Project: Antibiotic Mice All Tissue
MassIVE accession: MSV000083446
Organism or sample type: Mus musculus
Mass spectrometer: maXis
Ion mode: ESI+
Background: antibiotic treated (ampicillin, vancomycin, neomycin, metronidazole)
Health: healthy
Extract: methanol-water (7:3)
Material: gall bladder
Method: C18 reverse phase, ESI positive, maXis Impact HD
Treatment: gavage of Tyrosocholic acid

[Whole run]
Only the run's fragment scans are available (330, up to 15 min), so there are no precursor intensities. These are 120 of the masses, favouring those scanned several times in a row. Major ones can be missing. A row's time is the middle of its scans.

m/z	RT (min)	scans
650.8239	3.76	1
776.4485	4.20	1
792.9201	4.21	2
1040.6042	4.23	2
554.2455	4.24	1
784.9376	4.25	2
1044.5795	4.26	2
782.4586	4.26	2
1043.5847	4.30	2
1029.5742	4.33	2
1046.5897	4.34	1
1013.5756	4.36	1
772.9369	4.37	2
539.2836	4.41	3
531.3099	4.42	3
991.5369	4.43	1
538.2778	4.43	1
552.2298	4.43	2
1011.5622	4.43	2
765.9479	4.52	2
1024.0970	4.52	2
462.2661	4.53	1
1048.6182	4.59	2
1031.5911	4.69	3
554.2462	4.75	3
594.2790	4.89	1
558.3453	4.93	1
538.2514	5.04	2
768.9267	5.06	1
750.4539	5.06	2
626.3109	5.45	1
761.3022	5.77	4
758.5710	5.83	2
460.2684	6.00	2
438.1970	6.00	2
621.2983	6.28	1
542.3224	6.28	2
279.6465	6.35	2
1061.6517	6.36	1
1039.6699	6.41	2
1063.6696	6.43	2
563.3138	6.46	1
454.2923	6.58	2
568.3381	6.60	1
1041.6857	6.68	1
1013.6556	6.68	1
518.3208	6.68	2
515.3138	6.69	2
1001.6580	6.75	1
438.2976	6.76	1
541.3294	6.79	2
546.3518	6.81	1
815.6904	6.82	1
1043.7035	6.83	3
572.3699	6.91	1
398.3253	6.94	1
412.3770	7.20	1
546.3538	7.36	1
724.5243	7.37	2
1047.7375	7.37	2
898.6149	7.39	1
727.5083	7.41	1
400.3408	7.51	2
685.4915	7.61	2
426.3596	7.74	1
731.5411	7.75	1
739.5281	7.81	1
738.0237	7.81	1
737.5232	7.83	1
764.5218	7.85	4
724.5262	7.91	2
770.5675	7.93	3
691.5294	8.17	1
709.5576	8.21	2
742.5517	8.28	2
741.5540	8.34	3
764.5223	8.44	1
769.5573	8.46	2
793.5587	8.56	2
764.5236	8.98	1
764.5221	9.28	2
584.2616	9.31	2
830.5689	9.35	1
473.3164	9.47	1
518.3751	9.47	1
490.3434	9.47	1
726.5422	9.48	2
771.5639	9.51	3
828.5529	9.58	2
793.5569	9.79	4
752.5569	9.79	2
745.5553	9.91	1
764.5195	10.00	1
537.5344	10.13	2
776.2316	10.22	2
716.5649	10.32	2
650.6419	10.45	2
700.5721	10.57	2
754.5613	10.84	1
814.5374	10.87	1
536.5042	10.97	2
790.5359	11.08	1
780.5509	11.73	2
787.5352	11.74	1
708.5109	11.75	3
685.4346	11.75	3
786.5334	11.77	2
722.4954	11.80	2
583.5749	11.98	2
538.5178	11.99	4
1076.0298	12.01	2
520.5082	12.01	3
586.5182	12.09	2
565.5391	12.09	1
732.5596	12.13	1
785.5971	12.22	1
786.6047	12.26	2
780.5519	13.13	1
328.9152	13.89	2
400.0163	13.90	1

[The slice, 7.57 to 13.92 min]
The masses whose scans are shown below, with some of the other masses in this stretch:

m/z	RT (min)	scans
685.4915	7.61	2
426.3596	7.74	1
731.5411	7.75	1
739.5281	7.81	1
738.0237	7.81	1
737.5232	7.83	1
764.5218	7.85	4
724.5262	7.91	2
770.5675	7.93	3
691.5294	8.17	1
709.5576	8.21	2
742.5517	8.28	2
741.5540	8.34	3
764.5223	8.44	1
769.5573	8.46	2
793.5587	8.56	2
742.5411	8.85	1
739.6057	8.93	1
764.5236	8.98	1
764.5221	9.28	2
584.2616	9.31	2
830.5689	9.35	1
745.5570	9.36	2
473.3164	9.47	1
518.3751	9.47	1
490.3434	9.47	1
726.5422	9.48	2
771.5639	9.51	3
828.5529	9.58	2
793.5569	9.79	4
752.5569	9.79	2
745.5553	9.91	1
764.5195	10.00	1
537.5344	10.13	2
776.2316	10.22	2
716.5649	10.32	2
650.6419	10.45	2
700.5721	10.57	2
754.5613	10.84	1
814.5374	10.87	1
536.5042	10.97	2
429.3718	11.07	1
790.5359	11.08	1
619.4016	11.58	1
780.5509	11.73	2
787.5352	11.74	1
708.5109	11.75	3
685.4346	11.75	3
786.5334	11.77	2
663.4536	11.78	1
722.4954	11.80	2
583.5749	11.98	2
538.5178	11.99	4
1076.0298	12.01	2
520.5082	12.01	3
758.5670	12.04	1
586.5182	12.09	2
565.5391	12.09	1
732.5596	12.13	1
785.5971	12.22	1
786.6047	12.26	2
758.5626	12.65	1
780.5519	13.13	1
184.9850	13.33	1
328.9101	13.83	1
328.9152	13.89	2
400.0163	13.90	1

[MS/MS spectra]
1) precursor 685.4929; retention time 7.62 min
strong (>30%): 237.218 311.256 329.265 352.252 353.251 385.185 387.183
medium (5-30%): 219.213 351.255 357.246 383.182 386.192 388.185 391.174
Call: No confident formula. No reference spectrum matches.

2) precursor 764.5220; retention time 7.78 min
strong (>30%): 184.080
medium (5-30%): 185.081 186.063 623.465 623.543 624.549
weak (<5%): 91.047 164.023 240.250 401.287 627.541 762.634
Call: Tentative composition C41H76NNaO8P+. Another ion of the same compound would help confirm this.

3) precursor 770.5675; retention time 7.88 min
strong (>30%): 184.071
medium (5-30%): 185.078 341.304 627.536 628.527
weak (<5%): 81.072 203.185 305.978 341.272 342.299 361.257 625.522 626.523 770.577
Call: Fragments: 628.527 C40H70NO4+, 627.536 C41H71O4+, 625.522 C41H69O4+, 342.299 C20H40NO3+, 341.304 C21H41O3+. Tentative composition C43H81NO8P+.

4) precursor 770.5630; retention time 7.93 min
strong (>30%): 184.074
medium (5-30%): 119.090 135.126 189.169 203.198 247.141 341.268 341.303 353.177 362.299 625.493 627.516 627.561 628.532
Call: Fragments: 628.532 C40H70NO4+, 625.493 C37H70O5P+. Tentative composition C43H81NO8P+.

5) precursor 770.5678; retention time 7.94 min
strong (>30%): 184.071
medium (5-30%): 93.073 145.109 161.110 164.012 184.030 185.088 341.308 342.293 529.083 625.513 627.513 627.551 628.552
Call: Tentative composition C43H81NO8P+. Class: Glycerophospholipids.

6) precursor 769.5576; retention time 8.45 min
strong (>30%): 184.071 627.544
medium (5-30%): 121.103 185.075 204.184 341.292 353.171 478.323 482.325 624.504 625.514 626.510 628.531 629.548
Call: Tentative composition C43H79NO8P+. The selected precursor is its M+1 isotope peak.

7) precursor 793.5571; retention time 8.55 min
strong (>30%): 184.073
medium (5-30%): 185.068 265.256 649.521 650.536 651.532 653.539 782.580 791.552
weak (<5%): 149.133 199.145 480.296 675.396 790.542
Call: Tentative composition C45H79NO8P+. The selected precursor is its M+1 isotope peak.

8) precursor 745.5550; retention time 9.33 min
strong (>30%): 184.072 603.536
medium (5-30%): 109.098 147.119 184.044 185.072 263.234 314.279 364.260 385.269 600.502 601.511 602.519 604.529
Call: Ion formula C41H79NO8P+; adduct and structure open. Class: Glycerophospholipids. The selected precursor is its M+1 isotope peak.

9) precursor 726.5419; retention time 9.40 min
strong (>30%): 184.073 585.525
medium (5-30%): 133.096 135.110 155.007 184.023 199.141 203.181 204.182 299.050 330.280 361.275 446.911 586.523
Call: Losses from the precursor: C2H8NO4P to 585.525. Peaks explained: 585.525 C39H69O3+, 361.275 C23H37O3+. Tentative composition C41H77NO7P+.

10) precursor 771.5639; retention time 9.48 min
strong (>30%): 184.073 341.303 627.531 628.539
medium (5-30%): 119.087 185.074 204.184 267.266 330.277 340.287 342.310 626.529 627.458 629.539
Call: Tentative composition C42H80N2O8P+. Another ion of the same compound would help confirm this.

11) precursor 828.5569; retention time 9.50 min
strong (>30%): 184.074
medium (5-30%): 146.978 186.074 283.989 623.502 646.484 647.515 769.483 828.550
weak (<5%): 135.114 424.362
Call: Tentative composition C46H80NNaO8P+. Class: Glycerophospholipids.

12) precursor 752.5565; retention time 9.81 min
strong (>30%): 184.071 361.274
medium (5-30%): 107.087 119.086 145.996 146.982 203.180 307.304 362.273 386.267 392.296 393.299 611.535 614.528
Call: Assigned ions: 392.296 C27H38NO+, 361.274 C23H37O3+, 119.086 C9H11+. Tentative composition C43H79NO7P+. Class: Glycerophospholipids.

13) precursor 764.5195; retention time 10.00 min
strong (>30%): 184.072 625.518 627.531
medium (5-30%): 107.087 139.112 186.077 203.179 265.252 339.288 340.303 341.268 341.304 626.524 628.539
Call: Peaks explained: 627.531 C41H71O4+, 625.518 C41H69O4+, 339.288 C21H39O3+. Tentative composition C43H75NO8P+. Class: Glycerophospholipids.

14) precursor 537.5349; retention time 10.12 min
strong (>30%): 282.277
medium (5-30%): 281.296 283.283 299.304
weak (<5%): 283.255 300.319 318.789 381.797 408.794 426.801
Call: [M+H]+ of C34H68N2O2; a weak lead is N-[2-(hexadecanoylamino)ethyl]hexadecanamide, CCCCCCCCCCCCCCCC(=O)NCCNC(=O)CCCCCCCCCCCCCCC or something close to it. This scan alone may not settle the call.

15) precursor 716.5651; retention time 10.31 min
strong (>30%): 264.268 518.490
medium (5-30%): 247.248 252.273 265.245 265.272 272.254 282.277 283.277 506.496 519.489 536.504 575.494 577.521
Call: Losses from the precursor: C6H12O6 to 536.504. Fragments: 518.490 C34H64NO2+, 264.268 C18H34N+. Tentatively the lipid HexCer 34:1;O3 (C40H77NO9, [M+H]+).

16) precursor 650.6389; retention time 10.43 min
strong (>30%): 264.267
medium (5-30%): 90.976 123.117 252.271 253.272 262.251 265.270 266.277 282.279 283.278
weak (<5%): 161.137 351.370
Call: Fragments with one fitting formula: 123.117 C9H15+. Ranked ion formulas (unconfirmed): C42H84NO3+, score 0.25. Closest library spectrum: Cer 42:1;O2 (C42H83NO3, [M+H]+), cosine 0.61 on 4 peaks; too weak to name it.

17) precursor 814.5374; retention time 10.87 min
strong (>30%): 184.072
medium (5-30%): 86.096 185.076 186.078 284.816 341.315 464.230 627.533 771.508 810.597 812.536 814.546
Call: Tentative composition C45H78NNaO8P+. Another ion of the same compound would help confirm this.

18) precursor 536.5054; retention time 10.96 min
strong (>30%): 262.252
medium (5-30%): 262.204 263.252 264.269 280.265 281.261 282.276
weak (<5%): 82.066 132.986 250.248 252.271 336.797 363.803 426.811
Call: Tentative composition C34H66NO3+. Another ion of the same compound would help confirm this.

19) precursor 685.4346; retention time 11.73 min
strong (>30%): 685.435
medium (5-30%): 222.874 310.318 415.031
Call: Ion formula C42H63NaO4P+; adduct and structure open. Another ion of the same compound would help confirm this.

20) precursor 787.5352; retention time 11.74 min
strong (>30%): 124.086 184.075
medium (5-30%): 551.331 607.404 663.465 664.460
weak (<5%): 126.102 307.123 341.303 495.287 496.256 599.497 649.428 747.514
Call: Tentative composition C42H77NO10P+. The selected precursor is its M+1 isotope peak.

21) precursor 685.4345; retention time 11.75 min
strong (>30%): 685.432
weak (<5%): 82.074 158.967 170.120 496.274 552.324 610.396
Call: Tentative composition C42H63NaO4P+. Another ion of the same compound would help confirm this.

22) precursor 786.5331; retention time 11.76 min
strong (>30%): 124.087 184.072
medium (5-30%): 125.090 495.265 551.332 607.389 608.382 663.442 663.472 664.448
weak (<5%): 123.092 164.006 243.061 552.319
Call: Tentative composition C42H77NO10P+. This scan alone may not settle the call.

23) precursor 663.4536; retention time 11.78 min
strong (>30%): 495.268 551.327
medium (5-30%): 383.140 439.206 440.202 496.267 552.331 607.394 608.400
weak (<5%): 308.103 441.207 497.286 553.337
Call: Tris(2,4-di-tert-butylphenyl)phosphate, C42H63O4P, [M+H]+, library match (level 2). SMILES CC(C)(C)c1ccc(OP(=O)(Oc2ccc(C(C)(C)C)cc2C(C)(C)C)Oc2ccc(C(C)(C)C)cc2C(C)(C)C)c(C(C)(C)C)c1. (Organic acids and derivatives > Organic phosphoric acids and derivatives)

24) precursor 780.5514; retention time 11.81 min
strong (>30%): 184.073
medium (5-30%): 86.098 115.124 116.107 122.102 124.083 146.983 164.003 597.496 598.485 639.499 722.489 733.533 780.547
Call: Tentatively the lipid PC 36:5 (C44H78NO8P, [M+H]+). This scan alone may not settle the call.

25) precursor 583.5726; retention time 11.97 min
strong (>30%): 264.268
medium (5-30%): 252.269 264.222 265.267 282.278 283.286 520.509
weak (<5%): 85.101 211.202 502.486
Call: Fragment formulas: 520.509 C34H66NO2+, 282.278 C18H36NO+, 264.268 C18H34N+, 252.269 C17H34N+. Tentatively the lipid Cer 36:1;O2 (C36H71NO3, [M+NH4]+).

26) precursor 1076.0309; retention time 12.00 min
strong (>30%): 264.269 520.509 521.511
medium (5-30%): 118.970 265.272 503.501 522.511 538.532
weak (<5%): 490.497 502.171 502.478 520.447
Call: Fragment formulas: 490.497 C33H64NO+, 264.269 C18H34N+. Ion formula C68H135N2O6+; adduct and structure open. Much of the strong signal is not assigned to this ion.

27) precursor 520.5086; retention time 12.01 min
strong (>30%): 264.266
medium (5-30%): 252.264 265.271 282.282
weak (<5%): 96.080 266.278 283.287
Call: Ion formula C34H66NO2+; adduct and structure open. Another ion of the same compound would help confirm this. Much of the strong signal is not assigned to this ion.

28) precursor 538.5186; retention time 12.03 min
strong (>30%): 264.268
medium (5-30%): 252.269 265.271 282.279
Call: Fragments: 282.279 C18H36NO+, 264.268 C18H34N+. The fragments point to ceramide: Cer 18:1;O2/16:0, C34H67NO3, [M+H]+. Double-bond positions are not determined.

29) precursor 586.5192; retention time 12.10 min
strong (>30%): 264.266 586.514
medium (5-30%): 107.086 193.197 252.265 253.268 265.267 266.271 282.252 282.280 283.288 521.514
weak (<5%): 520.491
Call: Ion formula C38H68NO3+; adduct and structure open. This scan alone may not settle the call. Much of the strong signal is not assigned to this ion.

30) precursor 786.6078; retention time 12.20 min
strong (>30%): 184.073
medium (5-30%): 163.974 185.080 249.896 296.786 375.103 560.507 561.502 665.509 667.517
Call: Tentatively the lipid SM 38:4;O3 (C43H81N2O7P, [M+NH4]+).

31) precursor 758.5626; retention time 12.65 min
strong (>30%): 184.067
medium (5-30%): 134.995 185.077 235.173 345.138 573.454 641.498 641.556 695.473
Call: Tentative composition C42H81NO8P+. This scan alone may not settle the call. Much of the strong signal is not assigned to this ion.

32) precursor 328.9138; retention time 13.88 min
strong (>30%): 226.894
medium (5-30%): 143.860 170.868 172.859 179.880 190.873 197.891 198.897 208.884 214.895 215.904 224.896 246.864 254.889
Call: Reads as inorganic or metal-containing ion.

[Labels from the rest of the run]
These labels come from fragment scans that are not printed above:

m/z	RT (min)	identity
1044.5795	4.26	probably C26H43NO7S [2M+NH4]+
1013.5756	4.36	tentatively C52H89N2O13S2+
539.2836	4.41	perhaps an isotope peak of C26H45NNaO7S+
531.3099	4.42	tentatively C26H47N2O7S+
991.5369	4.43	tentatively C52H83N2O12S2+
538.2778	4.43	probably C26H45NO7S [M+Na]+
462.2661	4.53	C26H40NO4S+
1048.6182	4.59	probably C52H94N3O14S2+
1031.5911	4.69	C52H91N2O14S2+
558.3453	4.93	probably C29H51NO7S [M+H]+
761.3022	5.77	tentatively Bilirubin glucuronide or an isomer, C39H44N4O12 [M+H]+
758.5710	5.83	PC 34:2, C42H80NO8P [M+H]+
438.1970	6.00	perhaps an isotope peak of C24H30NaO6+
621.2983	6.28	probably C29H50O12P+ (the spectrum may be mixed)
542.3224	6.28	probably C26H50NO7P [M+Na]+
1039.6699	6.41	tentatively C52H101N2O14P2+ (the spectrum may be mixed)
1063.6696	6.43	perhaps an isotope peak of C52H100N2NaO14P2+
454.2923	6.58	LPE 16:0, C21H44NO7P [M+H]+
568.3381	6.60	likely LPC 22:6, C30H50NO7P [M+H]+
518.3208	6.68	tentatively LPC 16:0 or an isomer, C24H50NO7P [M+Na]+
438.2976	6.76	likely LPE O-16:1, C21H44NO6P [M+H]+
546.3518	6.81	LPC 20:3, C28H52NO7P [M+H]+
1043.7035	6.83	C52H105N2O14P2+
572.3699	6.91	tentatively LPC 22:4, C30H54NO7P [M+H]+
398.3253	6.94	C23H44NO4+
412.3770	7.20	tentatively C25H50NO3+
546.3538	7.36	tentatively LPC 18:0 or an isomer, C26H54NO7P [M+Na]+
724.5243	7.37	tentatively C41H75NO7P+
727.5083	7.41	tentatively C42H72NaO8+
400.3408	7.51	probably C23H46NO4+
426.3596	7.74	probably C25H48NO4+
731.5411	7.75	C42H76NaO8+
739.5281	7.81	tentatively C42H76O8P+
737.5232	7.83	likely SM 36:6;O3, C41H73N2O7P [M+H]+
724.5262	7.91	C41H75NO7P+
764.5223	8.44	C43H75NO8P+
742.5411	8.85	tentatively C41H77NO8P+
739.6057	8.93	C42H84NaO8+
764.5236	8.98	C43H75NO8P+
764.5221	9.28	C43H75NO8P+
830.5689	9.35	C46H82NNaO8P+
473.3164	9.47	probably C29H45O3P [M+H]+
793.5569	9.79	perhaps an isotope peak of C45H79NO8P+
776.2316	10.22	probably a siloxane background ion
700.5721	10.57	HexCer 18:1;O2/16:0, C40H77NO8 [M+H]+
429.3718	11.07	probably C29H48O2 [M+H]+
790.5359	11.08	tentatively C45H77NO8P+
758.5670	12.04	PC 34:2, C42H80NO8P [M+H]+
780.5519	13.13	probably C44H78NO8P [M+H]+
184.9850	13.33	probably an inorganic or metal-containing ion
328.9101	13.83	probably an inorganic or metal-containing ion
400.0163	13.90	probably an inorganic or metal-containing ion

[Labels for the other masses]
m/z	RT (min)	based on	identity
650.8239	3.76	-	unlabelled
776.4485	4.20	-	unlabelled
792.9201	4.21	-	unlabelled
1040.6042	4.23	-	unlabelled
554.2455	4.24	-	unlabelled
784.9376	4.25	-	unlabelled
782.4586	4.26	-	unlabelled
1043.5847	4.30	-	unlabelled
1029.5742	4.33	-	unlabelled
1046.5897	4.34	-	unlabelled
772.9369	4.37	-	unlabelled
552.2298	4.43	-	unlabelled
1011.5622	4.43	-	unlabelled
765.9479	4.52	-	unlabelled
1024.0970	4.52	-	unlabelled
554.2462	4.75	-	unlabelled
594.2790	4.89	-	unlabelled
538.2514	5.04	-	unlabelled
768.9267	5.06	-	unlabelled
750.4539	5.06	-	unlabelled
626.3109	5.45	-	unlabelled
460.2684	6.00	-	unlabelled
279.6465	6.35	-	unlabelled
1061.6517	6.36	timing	probably [2M+Na]+ of the molecule that gives 542.3224 (C26H50NO7P)
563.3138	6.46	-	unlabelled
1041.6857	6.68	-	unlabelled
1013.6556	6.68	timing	probably [2M+Na]+ of the molecule that gives 518.3208 (tentatively LPC 16:0 or an isomer)
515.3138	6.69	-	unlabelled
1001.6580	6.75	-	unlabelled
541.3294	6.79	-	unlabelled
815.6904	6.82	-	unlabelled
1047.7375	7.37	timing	probably [2M+H]+ of the molecule that gives 546.3538 (tentatively LPC 18:0 or an isomer)
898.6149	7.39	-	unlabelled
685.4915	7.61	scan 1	unlabelled
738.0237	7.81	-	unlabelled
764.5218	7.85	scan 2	tentatively C41H76NNaO8P+
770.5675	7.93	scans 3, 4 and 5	tentatively C43H81NO8P+
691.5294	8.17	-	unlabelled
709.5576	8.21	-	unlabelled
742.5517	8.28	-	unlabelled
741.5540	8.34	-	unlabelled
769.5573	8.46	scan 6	perhaps an isotope peak of C43H79NO8P+
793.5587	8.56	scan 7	perhaps an isotope peak of C45H79NO8P+
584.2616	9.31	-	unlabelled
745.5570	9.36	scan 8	perhaps an isotope peak of C41H79NO8P+
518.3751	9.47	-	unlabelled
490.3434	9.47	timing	probably [M+NH4]+ of the molecule that gives 473.3164 (C29H45O3P)
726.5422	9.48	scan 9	tentatively C41H77NO7P+
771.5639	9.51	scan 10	tentatively C42H80N2O8P+
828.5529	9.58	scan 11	tentatively C46H80NNaO8P+
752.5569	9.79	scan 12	tentatively C43H79NO7P+
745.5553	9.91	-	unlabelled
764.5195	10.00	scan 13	tentatively C43H75NO8P+
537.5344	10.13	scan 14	tentatively N-[2-(hexadecanoylamino)ethyl]hexadecanamide or an isomer, C34H68N2O2 [M+H]+, usually a lab contaminant
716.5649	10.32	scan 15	tentatively HexCer 34:1;O3, C40H77NO9 [M+H]+
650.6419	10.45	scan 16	unlabelled
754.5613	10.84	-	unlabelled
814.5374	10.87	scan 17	tentatively C45H78NNaO8P+
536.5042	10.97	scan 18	tentatively C34H66NO3+
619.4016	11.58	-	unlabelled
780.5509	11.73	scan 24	tentatively PC 36:5, C44H78NO8P [M+H]+
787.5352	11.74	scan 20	perhaps an isotope peak of C42H77NO10P+
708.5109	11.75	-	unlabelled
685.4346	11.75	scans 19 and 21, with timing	probably [M+Na]+ of the molecule that gives 663.4536 (putatively Tris(2,4-di-tert-butylphenyl)phosphate), usually a lab contaminant
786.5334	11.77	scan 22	tentatively C42H77NO10P+
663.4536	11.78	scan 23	putatively Tris(2,4-di-tert-butylphenyl)phosphate, C42H63O4P [M+H]+, usually a lab contaminant
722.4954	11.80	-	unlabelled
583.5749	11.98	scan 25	tentatively Cer 36:1;O2, C36H71NO3 [M+NH4]+
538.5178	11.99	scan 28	Cer 18:1;O2/16:0, C34H67NO3 [M+H]+
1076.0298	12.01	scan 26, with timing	probably [2M+H]+ of the molecule that gives 538.5178 (Cer 18:1;O2/16:0)
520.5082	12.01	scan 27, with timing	probably [M+H-H2O]+ of the molecule that gives 538.5178 (Cer 18:1;O2/16:0)
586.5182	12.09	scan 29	probably C38H68NO3+ (the spectrum may be mixed)
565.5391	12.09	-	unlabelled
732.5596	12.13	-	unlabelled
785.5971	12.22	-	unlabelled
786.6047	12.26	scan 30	tentatively SM 38:4;O3, C43H81N2O7P [M+NH4]+
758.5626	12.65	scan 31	tentatively C42H81NO8P+ (the spectrum may be mixed)
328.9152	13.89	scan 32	probably an inorganic or metal-containing ion

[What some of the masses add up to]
- At 6.28 min, 2 masses probably come from one molecule, C26H50NO7P: 542.3224 [M+Na]+ and 1061.6517 [2M+Na]+.
- At 6.68 min, 2 masses probably come from one molecule, tentatively LPC 16:0 or an isomer (C24H50NO7P): 518.3208 [M+Na]+ and 1013.6556 [2M+Na]+.
- At 7.36 min, 2 masses probably come from one molecule, tentatively LPC 18:0 or an isomer (C26H54NO7P): 546.3538 [M+Na]+ and 1047.7375 [2M+H]+.
- At 9.47 min, 2 masses probably come from one molecule, C29H45O3P: 473.3164 [M+H]+ and 490.3434 [M+NH4]+.
- At 11.78 min, 2 masses probably come from one molecule, putatively Tris(2,4-di-tert-butylphenyl)phosphate (C42H63O4P), usually a lab contaminant: 663.4536 [M+H]+ and 685.4346 [M+Na]+.
- At 11.99 min, 3 masses probably come from one molecule, Cer 18:1;O2/16:0 (C34H67NO3): 538.5178 [M+H]+, 520.5082 [M+H-H2O]+ and 1076.0298 [2M+H]+.